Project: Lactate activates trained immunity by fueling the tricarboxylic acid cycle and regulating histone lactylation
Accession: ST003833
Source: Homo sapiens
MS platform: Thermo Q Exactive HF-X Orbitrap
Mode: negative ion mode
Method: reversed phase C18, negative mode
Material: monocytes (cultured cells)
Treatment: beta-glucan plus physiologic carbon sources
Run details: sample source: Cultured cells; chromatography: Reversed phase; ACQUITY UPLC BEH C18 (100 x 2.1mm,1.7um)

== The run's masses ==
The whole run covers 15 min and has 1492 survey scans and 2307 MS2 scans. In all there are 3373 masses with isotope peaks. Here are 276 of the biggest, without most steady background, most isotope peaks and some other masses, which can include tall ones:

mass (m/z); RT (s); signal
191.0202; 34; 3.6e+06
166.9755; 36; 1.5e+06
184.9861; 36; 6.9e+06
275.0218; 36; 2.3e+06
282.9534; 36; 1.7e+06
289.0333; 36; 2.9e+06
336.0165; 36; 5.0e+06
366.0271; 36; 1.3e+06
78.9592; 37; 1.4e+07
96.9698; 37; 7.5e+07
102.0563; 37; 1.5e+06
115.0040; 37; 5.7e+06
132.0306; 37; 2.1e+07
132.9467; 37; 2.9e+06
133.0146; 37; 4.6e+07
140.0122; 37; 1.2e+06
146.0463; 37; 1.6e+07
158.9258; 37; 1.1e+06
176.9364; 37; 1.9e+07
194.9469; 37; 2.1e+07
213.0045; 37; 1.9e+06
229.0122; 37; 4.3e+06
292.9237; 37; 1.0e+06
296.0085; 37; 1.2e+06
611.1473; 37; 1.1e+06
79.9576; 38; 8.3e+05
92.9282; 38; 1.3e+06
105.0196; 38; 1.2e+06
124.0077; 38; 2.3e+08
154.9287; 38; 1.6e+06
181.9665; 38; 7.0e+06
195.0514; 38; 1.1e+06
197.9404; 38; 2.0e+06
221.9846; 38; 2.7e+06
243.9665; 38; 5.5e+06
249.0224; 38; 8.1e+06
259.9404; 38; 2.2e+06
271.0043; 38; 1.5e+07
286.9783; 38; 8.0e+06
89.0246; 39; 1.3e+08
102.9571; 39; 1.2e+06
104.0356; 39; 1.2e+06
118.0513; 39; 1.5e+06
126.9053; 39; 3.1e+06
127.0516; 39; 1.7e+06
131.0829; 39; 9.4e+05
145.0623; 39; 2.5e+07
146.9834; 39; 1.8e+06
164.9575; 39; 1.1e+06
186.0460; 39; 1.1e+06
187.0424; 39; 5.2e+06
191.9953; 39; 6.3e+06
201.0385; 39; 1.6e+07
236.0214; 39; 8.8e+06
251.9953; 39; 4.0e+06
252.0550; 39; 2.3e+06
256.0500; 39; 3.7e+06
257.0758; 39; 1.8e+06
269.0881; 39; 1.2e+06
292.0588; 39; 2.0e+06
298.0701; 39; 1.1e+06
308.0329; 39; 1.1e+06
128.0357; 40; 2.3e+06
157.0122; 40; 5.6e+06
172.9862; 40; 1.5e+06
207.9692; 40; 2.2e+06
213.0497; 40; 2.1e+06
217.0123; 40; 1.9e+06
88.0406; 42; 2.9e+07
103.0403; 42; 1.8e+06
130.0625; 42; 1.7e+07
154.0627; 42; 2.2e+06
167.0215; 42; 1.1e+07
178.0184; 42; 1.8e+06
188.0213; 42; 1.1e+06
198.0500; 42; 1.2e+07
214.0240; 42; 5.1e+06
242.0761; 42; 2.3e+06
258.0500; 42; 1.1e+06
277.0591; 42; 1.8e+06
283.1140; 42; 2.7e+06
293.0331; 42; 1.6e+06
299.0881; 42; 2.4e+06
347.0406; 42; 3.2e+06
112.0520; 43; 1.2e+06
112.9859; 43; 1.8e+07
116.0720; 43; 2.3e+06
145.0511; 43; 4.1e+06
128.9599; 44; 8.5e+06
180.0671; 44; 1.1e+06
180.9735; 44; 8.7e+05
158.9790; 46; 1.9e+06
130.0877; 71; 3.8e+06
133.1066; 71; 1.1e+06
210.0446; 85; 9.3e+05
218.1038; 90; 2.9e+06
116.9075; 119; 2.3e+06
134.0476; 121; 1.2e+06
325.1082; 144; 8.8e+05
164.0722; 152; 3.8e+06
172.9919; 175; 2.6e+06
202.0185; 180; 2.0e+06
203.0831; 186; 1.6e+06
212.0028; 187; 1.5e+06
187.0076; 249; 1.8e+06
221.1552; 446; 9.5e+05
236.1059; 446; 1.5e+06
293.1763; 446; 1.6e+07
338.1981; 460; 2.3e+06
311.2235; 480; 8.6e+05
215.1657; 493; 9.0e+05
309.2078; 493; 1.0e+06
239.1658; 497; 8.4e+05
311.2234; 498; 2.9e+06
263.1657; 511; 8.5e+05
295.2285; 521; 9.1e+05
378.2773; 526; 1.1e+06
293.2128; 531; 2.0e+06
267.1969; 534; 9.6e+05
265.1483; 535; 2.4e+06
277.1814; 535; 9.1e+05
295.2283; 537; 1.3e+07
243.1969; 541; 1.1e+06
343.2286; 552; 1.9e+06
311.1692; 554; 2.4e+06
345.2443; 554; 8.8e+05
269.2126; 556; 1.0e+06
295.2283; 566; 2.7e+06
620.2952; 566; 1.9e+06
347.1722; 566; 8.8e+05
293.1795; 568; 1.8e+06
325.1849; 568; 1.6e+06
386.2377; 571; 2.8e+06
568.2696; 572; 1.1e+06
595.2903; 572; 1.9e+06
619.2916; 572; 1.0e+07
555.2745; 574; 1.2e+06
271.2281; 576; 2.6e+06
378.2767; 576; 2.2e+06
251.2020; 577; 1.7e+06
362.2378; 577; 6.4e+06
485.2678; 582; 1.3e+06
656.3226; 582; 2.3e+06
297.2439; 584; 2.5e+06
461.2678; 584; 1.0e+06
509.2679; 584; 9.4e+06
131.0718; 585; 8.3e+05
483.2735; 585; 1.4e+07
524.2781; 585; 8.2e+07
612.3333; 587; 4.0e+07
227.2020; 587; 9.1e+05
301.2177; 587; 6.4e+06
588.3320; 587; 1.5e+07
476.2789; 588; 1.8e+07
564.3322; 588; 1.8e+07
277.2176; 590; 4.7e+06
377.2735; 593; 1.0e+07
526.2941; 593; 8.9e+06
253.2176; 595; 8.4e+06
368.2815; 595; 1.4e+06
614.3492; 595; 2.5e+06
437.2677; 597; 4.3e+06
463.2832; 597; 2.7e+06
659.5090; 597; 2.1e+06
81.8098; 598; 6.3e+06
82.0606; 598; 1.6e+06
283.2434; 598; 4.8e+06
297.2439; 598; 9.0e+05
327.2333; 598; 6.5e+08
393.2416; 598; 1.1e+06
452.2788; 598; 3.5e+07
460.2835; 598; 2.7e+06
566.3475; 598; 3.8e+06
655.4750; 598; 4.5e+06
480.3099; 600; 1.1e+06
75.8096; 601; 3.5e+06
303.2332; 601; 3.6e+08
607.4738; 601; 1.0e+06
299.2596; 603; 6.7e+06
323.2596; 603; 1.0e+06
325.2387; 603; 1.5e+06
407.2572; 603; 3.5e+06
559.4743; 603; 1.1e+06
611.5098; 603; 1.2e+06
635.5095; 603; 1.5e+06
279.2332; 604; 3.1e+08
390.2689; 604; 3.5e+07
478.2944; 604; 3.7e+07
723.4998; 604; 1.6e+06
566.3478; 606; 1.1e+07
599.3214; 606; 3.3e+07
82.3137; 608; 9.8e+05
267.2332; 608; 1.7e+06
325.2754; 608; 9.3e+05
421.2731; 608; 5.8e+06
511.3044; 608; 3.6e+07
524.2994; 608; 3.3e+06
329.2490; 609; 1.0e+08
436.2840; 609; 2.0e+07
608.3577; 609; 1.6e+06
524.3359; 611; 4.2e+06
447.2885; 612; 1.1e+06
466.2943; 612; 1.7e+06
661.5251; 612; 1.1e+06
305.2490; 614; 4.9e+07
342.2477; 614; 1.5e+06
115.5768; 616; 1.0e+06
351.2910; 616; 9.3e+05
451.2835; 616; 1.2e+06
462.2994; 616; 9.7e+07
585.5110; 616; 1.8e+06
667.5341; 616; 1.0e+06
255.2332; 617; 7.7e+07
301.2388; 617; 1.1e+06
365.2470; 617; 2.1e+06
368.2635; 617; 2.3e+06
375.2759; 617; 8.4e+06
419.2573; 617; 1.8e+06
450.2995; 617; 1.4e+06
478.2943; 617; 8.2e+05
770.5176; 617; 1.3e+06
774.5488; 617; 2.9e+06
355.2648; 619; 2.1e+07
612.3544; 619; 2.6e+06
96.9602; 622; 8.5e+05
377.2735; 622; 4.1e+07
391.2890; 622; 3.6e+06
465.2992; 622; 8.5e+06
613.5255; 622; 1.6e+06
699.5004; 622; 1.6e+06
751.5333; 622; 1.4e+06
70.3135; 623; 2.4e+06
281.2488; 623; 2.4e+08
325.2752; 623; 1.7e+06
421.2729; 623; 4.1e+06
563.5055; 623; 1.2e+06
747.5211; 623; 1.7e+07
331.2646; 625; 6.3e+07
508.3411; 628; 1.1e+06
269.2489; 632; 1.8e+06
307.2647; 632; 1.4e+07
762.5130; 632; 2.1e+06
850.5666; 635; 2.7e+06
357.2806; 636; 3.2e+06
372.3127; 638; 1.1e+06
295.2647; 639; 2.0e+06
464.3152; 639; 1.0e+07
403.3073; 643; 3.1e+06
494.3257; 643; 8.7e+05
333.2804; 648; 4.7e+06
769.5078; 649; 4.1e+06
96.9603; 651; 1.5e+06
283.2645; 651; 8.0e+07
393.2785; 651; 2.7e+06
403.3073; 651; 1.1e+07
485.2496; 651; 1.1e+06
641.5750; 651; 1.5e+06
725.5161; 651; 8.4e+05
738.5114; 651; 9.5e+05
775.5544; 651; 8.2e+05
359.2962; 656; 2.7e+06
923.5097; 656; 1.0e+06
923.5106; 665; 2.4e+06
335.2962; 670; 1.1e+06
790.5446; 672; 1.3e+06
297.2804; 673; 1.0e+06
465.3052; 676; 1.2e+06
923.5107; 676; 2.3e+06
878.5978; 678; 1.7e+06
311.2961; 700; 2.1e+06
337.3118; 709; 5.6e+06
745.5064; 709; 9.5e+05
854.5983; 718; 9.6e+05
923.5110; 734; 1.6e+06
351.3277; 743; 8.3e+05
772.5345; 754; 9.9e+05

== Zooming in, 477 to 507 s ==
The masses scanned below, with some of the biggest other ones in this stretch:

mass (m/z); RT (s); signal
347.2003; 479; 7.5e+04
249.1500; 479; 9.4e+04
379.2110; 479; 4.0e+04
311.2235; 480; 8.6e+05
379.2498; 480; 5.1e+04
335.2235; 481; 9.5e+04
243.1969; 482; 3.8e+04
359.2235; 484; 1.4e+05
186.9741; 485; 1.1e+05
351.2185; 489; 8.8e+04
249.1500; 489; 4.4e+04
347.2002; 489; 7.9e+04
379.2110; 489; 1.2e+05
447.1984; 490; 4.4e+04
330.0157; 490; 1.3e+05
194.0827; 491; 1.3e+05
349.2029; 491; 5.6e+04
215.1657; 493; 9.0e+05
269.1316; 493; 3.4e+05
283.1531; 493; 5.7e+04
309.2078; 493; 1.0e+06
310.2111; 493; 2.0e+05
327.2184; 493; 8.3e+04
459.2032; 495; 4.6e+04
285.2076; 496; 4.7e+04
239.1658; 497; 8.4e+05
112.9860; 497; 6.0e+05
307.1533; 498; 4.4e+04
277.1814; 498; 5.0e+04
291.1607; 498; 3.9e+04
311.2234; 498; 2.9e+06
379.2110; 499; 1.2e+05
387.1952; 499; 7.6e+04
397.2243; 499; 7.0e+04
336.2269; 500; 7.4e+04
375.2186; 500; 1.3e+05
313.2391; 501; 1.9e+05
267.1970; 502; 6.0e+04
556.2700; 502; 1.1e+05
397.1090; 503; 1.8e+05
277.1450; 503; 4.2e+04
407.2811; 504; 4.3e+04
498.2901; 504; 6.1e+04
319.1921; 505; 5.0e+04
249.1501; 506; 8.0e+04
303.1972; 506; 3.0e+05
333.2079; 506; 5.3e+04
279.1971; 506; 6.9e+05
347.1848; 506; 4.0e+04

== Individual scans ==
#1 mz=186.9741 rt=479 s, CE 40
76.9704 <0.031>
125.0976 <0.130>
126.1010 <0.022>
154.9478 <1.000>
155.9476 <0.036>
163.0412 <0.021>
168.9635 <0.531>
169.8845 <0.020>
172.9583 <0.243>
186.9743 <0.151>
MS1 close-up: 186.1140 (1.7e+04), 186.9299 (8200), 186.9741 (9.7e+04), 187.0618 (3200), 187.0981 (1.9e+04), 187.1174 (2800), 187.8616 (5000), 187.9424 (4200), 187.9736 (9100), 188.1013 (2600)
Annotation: Reads as inorganic or metal-containing ion. (p = 0.80)

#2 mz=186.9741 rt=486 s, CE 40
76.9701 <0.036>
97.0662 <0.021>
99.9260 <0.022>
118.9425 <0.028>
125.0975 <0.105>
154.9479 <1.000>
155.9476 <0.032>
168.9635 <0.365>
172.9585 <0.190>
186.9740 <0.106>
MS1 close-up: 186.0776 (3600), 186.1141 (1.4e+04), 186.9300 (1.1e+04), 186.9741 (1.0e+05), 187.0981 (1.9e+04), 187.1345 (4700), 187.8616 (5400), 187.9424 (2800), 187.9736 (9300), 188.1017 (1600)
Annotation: Reads as inorganic or metal-containing ion. (p = 0.80)

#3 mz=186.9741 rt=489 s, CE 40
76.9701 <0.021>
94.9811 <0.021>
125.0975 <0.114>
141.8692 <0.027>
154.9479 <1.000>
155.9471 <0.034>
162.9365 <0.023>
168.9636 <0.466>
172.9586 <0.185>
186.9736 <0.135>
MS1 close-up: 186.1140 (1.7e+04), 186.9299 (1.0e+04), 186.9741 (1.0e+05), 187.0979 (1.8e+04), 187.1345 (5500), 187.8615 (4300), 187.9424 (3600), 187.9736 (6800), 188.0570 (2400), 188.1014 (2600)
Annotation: Reads as inorganic or metal-containing ion. (p = 0.80)

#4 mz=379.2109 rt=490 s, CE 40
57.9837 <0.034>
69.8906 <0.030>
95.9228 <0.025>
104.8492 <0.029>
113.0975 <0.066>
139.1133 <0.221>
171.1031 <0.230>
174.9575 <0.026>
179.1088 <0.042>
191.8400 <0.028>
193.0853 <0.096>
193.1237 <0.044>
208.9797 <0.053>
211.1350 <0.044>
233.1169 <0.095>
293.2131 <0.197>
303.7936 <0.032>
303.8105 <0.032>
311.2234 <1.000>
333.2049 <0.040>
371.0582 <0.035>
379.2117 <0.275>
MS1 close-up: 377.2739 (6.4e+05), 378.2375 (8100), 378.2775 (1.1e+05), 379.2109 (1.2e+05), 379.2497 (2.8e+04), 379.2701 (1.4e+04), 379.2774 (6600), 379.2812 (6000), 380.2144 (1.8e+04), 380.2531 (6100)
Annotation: Tentative composition C19H32NaO6-. Another ion of the same compound would help confirm this. (p = 0.88).
Fragment ions: 113.0975 C7H13O-; 139.1133 C9H15O-; 171.1031 C9H15O3-; 179.1088 C11H15O2-; 193.0853 C9H14NaO3-; 193.1237 C12H17O2-; 211.1350 C12H19O3-; 233.1169 C12H18NaO3-; 333.2049 C18H30NaO4- loss of CH2O2; 379.2117 precursor

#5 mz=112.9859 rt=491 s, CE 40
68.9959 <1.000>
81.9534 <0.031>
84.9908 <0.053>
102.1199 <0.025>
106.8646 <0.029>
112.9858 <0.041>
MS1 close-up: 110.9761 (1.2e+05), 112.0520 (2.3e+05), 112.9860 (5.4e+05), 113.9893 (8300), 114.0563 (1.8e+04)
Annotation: [M-H]- of C2HF3O2; best candidate, uncertain: Trifluoroacetic acid, O=C(O)C(F)(F)F. (p = 0.53).
Fragment ions: 68.9959 CF3- loss of CO2; 84.9908 CF3O- loss of CO; 112.9858 precursor
Possible structures for C2HF3O2 [M-H]- (probability): 0.53 Trifluoroacetic acid, O=C(O)C(F)(F)F; 0.47 none of these

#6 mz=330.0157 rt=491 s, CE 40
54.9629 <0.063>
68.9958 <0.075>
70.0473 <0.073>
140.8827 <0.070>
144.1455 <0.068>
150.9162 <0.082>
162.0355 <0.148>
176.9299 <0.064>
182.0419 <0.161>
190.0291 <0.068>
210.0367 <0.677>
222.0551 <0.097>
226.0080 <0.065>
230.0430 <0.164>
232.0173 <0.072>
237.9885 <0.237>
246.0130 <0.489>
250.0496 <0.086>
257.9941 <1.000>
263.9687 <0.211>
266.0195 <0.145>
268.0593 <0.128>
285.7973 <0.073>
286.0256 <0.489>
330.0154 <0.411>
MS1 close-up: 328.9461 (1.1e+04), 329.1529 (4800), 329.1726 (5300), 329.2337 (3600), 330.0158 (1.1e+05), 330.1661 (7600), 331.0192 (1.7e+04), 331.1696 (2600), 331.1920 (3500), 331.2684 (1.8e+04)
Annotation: C14H8ClF3NO3-; most likely C14H9ClF3NO3 as [M-H]-. No structure assigned. (p = 0.98).
Fragment ions: 68.9958 CF3-; 250.0496 C13H7F3NO- loss of CHClO2; 286.0256 C13H8ClF3NO- loss of CO2; 330.0154 precursor
Possible structures for C14H9ClF3NO3 [M-H]- (probability): 0.18 8-hydroxyefavirenz, O=C1Nc2c(O)cc(Cl)cc2C(C#CC2CC2)(C(F)(F)F)O1; 0.16 O=C1Nc2cc(O)c(Cl)cc2C(C#CC2CC2)(C(F)(F)F)O1; 0.66 none of these

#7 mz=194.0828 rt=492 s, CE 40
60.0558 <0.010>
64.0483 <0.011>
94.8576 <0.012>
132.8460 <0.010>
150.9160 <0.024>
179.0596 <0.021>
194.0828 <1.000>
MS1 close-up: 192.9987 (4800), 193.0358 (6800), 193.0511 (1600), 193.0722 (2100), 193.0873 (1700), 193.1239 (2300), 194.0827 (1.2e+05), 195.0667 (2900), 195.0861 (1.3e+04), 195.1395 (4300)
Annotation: Tentative composition C10H12NO3-.

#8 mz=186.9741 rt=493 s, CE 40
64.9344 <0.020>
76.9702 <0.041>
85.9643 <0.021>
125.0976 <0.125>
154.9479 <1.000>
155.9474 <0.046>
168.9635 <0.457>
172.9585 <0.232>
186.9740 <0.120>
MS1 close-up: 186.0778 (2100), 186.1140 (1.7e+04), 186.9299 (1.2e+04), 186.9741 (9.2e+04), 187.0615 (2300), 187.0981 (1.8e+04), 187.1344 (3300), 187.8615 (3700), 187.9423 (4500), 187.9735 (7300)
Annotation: Reads as inorganic or metal-containing ion. (p = 0.80)

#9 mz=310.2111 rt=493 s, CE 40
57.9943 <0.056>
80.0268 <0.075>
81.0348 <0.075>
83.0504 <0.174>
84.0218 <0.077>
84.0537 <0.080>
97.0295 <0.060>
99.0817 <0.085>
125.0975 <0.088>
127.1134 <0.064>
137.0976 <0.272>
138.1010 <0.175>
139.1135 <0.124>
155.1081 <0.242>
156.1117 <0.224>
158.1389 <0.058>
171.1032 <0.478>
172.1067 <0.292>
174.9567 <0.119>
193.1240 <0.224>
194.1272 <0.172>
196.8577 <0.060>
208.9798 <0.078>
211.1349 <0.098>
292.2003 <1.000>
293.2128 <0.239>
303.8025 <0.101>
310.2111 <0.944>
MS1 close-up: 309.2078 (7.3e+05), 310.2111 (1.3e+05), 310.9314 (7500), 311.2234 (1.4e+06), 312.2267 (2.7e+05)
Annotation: The ion is C18H29O4-. What was isolated is the M+1 isotope of that ion.

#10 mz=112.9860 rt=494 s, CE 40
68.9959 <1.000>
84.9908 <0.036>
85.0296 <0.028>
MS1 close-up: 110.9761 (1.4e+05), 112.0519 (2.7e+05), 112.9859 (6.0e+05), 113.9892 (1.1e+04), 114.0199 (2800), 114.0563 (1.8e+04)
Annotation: Tentatively Trifluoroacetic acid, O=C(O)C(F)(F)F or a related isomer (C2HF3O2, [M-H]-). (p = 0.52). Class: Carboxylic acids and derivatives.
Fragment ions: 68.9959 CF3- loss of CO2
Possible structures for C2HF3O2 [M-H]- (probability): 0.49 Trifluoroacetic acid, O=C(O)C(F)(F)F; 0.51 none of these

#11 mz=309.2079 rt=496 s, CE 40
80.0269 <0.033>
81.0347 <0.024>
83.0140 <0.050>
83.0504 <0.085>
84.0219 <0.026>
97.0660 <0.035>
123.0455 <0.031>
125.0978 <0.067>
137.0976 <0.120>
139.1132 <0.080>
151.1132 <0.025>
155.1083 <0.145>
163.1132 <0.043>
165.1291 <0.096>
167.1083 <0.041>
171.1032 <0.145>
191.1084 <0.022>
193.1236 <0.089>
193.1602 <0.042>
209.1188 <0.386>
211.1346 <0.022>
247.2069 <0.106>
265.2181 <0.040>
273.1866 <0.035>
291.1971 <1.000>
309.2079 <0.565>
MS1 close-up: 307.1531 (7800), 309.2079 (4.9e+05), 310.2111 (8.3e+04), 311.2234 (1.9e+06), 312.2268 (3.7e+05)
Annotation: The ion is C18H29O4-. (p = 1.00). Class: Fatty Acyls.
Fragment ions: 83.0140 C4H3O2-; 83.0504 C5H7O-; 125.0978 C8H13O-; 137.0976 C9H13O-; 139.1132 C9H15O-; 155.1083 C9H15O2-; 163.1132 C11H15O-; 165.1291 C11H17O-; 167.1083 C10H15O2-; 171.1032 C9H15O3-; 193.1236 C12H17O2-; 193.1602 C13H21O-; 209.1188 C12H17O3-; 247.2069 C17H27O- loss of CH2O3; 265.2181 C17H29O2- loss of CO2; 291.1971 C18H27O3- loss of H2O; 309.2079 precursor

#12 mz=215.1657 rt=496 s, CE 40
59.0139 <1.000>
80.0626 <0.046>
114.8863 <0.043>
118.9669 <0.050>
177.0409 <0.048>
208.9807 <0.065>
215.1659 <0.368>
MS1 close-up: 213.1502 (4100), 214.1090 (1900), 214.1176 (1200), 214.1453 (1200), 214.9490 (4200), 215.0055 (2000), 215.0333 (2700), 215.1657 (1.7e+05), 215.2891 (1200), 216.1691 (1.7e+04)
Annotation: Tentatively 3-hydroxylauric acid, CCCCCCCCCC(O)CC(=O)O or a related isomer (C12H24O3, [M-H]-). (p = 0.55).
Fragment ions: 59.0139 C2H3O2-; 215.1659 precursor

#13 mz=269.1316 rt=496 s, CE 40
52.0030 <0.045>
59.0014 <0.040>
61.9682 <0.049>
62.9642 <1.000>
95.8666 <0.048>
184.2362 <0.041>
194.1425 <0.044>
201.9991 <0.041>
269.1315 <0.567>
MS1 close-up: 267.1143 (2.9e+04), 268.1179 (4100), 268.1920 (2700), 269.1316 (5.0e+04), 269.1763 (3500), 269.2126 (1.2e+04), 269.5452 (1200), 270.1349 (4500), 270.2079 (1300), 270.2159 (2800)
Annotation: C14H22O3P-; most likely C14H23O3P as [M-H]-. No structure assigned. This scan alone may not settle the call. (p = 0.71)

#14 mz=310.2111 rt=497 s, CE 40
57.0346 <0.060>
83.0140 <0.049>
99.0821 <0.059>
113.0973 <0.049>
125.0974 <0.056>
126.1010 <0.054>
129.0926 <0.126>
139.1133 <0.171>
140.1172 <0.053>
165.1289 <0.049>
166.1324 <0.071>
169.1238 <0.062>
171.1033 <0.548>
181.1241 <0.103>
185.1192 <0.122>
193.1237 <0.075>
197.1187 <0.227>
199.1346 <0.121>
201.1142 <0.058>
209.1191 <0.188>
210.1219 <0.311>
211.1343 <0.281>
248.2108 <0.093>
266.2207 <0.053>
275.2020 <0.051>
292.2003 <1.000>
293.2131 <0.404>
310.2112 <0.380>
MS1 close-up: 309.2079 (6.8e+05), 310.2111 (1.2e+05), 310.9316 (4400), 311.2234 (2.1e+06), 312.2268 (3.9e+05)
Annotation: C18H29O4-; most likely C18H30O4 as [M-H]-. No structure assigned. (p = 0.92) Class: Fatty Acyls. What was isolated is the M+1 isotope of that ion.

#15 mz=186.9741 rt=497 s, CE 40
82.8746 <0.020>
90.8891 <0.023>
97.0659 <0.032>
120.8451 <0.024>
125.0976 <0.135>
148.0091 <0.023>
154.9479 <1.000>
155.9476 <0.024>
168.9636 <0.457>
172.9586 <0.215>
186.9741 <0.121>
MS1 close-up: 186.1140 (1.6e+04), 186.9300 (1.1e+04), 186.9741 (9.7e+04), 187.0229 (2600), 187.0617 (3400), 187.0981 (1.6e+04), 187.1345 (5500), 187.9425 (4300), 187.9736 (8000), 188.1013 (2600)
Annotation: Reads as inorganic or metal-containing ion. (p = 0.80)

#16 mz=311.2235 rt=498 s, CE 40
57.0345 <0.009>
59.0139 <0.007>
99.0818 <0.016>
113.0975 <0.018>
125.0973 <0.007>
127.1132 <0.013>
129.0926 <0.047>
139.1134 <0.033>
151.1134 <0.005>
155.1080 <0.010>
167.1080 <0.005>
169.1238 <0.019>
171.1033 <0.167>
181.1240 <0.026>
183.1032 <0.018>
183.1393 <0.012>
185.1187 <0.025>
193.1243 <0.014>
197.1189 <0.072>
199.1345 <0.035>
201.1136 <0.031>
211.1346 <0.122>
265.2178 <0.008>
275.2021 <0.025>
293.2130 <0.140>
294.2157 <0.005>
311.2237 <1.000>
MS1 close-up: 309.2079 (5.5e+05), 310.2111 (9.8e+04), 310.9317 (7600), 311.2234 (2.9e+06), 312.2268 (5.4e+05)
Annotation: The ion is C18H31O4-. (p = 1.00).
Fragment ions: 57.0345 C3H5O-; 59.0139 C2H3O2-; 99.0818 C6H11O-; 113.0975 C7H13O-; 125.0973 C8H13O-; 127.1132 C8H15O-; 129.0926 C7H13O2-; 139.1134 C9H15O-; 155.1080 C9H15O2-; 169.1238 C10H17O2-; 171.1033 C9H15O3-; 181.1240 C11H17O2-; 183.1032 C10H15O3-; 183.1393 C11H19O2-; 185.1187 C10H17O3-; 193.1243 C12H17O2-; 197.1189 C11H17O3-; 199.1345 C11H19O3-; 201.1136 C10H17O4-; 211.1346 C12H19O3-; 265.2178 C17H29O2- loss of CH2O2; 275.2021 C18H27O2- loss of 2 H2O; 293.2130 C18H29O3- loss of H2O; 311.2237 precursor

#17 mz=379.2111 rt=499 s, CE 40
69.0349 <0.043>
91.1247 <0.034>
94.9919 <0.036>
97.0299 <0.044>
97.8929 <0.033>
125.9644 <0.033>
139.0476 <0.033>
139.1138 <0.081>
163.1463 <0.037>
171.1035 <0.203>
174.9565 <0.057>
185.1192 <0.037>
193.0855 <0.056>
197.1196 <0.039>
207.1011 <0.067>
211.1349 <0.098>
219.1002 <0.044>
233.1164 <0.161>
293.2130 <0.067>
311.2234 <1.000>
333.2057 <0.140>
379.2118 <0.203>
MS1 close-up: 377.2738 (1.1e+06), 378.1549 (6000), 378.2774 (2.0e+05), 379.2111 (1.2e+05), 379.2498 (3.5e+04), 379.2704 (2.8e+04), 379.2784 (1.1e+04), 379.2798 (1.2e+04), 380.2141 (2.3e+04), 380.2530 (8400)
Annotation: The ion is C19H32NaO6-. Another ion of the same compound would help confirm this. (p = 0.90).
Fragment ions: 69.0349 C4H5O-; 97.0299 C5H5O2-; 139.1138 C9H15O-; 171.1035 C9H15O3-; 193.0855 C9H14NaO3-; 207.1011 C10H16NaO3-; 211.1349 C12H19O3-; 219.1002 C11H16NaO3-; 233.1164 C12H18NaO3-; 333.2057 C18H30NaO4- loss of CH2O2; 379.2118 precursor

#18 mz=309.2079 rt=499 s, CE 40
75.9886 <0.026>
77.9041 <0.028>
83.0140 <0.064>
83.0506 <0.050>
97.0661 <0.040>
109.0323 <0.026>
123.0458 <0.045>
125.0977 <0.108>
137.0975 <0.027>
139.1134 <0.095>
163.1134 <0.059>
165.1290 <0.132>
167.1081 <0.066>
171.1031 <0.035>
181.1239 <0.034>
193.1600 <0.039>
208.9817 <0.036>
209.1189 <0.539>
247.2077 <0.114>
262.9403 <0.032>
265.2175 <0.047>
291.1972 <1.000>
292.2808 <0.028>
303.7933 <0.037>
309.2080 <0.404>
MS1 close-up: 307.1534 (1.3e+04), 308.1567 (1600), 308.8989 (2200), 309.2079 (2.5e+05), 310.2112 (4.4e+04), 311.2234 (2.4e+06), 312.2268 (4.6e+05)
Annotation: The ion is C18H29O4-. (p = 1.00). Class: Fatty Acyls.
Fragment ions: 83.0140 C4H3O2-; 83.0506 C5H7O-; 123.0458 C7H7O2-; 125.0977 C8H13O-; 139.1134 C9H15O-; 163.1134 C11H15O-; 165.1290 C11H17O-; 167.1081 C10H15O2-; 209.1189 C12H17O3-; 247.2077 C17H27O- loss of CH2O3; 265.2175 C17H29O2- loss of CO2; 291.1972 C18H27O3- loss of H2O; 309.2080 precursor

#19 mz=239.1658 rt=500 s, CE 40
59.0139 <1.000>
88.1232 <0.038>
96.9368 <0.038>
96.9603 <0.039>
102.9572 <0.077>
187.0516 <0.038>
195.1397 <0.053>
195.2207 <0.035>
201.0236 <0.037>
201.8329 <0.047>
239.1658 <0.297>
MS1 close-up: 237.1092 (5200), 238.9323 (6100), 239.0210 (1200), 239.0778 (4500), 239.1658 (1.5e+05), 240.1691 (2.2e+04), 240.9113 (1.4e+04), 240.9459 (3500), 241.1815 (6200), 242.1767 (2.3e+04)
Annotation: Tentatively the lipid FA 14:2;O (C14H24O3, [M-H]-). This scan alone may not settle the call. (p = 0.59).
Fragment ions: 59.0139 C2H3O2-; 195.1397 C12H19O2- loss of C2H4O; 239.1658 precursor

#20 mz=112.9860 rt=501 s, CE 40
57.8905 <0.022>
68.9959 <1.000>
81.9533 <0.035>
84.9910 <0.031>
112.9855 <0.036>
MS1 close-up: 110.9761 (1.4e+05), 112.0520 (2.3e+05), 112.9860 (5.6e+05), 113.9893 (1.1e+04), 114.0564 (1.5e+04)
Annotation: [M-H]- of C2HF3O2; best candidate, uncertain: Trifluoroacetic acid, O=C(O)C(F)(F)F. (p = 0.53). Class: Carboxylic acids and derivatives.
Fragment ions: 68.9959 CF3- loss of CO2; 112.9855 precursor
Possible structures for C2HF3O2 [M-H]- (probability): 0.53 Trifluoroacetic acid, O=C(O)C(F)(F)F; 0.47 none of these

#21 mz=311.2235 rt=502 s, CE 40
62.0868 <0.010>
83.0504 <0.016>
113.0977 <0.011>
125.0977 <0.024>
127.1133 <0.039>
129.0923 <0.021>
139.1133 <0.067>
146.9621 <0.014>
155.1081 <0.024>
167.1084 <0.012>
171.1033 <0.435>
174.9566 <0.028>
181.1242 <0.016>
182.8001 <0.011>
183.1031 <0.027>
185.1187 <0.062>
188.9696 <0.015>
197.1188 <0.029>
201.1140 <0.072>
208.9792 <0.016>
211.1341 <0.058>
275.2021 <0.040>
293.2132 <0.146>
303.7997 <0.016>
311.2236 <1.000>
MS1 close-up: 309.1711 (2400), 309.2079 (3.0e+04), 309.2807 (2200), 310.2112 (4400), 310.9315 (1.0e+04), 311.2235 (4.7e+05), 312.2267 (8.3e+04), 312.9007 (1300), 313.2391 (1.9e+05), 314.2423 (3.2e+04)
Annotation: The ion is C18H31O4-. (p = 1.00).
Fragment ions: 125.0977 C8H13O-; 127.1133 C8H15O-; 129.0923 C7H13O2-; 139.1133 C9H15O-; 155.1081 C9H15O2-; 171.1033 C9H15O3-; 183.1031 C10H15O3-; 185.1187 C10H17O3-; 197.1188 C11H17O3-; 201.1140 C10H17O4-; 211.1341 C12H19O3-; 275.2021 C18H27O2- loss of 2 H2O; 293.2132 C18H29O3- loss of H2O; 311.2236 precursor

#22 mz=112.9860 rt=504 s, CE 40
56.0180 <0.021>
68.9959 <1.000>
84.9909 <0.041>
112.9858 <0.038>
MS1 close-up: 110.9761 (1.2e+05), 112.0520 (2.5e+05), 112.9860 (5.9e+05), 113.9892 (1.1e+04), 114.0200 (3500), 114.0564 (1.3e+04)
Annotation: [M-H]- of C2HF3O2; best candidate, uncertain: Trifluoroacetic acid, O=C(O)C(F)(F)F. (p = 0.53). Class: Carboxylic acids and derivatives.
Fragment ions: 68.9959 CF3- loss of CO2; 84.9909 CF3O- loss of CO; 112.9858 precursor
Possible structures for C2HF3O2 [M-H]- (probability): 0.53 Trifluoroacetic acid, O=C(O)C(F)(F)F; 0.13 2,2-difluoro-2-hydroxyacetyl fluoride, O=C(F)C(O)(F)F; 0.03 fluoro 2,2-difluoroacetate, O=C(OF)C(F)F; 0.31 none of these

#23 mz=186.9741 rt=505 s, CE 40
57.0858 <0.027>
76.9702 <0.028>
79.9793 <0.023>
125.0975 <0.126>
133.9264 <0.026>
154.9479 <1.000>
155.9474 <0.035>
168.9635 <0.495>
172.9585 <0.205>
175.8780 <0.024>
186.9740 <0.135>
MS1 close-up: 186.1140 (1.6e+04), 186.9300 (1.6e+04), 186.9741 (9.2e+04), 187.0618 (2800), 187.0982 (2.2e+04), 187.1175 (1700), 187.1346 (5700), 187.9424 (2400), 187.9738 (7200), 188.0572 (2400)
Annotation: Reads as inorganic or metal-containing ion. (p = 0.80)

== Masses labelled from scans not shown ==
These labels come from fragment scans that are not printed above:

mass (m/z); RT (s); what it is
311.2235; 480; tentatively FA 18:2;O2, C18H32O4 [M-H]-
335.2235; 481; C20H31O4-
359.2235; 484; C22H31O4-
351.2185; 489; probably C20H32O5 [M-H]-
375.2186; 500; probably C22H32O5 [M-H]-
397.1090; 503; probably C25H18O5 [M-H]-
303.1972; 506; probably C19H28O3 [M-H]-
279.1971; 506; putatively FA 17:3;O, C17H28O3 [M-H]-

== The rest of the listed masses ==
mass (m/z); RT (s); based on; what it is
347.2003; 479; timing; probably [M+Cl]- of the molecule that gives 311.2235 (tentatively FA 18:2;O2)
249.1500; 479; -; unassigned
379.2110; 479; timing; probably [M-H+HCOONa]- of the molecule that gives 311.2235 (tentatively FA 18:2;O2)
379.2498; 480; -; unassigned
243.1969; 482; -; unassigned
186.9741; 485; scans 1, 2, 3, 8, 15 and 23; probably an inorganic or metal-containing ion
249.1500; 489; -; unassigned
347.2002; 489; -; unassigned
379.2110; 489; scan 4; tentatively C19H32NaO6-
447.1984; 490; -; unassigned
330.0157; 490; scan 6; probably C14H9ClF3NO3 [M-H]-
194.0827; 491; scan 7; tentatively C10H12NO3-
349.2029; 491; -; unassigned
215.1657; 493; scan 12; tentatively 3-hydroxylauric acid or an isomer, C12H24O3 [M-H]-
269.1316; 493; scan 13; probably C14H23O3P [M-H]-
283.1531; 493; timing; probably [M-H+HCOONa]- of the molecule that gives 215.1657 (tentatively 3-hydroxylauric acid or an isomer)
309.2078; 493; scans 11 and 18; C18H29O4-
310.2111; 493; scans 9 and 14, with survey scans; probably an isotope peak of 309.2078
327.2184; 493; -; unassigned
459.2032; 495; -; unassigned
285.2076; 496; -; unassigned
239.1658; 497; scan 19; tentatively FA 14:2;O, C14H24O3 [M-H]-
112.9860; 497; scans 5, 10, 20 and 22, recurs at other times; tentatively Trifluoroacetic acid, C2HF3O2 [M-H]-, usually a lab contaminant (perhaps background, or a peak's tail)
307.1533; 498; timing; probably [M-H+HCOONa]- of the molecule that gives 239.1658 (tentatively FA 14:2;O)
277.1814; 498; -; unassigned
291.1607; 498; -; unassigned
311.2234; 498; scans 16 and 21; C18H31O4-
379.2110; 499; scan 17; probably C19H32NaO6-
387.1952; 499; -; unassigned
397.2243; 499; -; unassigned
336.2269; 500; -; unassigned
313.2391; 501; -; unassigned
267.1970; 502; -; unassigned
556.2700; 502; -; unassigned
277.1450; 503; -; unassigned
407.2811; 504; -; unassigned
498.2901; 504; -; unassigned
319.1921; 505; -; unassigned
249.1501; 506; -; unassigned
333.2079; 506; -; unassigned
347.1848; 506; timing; probably [M-H+HCOONa]- of the molecule that gives 279.1971 (putatively FA 17:3;O)

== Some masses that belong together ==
- At 480 s, 3 masses probably come from one molecule, tentatively FA 18:2;O2 (C18H32O4): 311.2235 [M-H]-, 347.2003 [M+Cl]- and 379.2110 [M-H+HCOONa]-.
- At 493 s, 2 masses probably come from one molecule, tentatively 3-hydroxylauric acid or an isomer (C12H24O3): 215.1657 [M-H]- and 283.1531 [M-H+HCOONa]-.
- At 497 s, 2 masses probably come from one molecule, tentatively FA 14:2;O (C14H24O3): 239.1658 [M-H]- and 307.1533 [M-H+HCOONa]-.
- At 506 s, 2 masses probably come from one molecule, putatively FA 17:3;O (C17H28O3): 279.1971 [M-H]- and 347.1848 [M-H+HCOONa]-.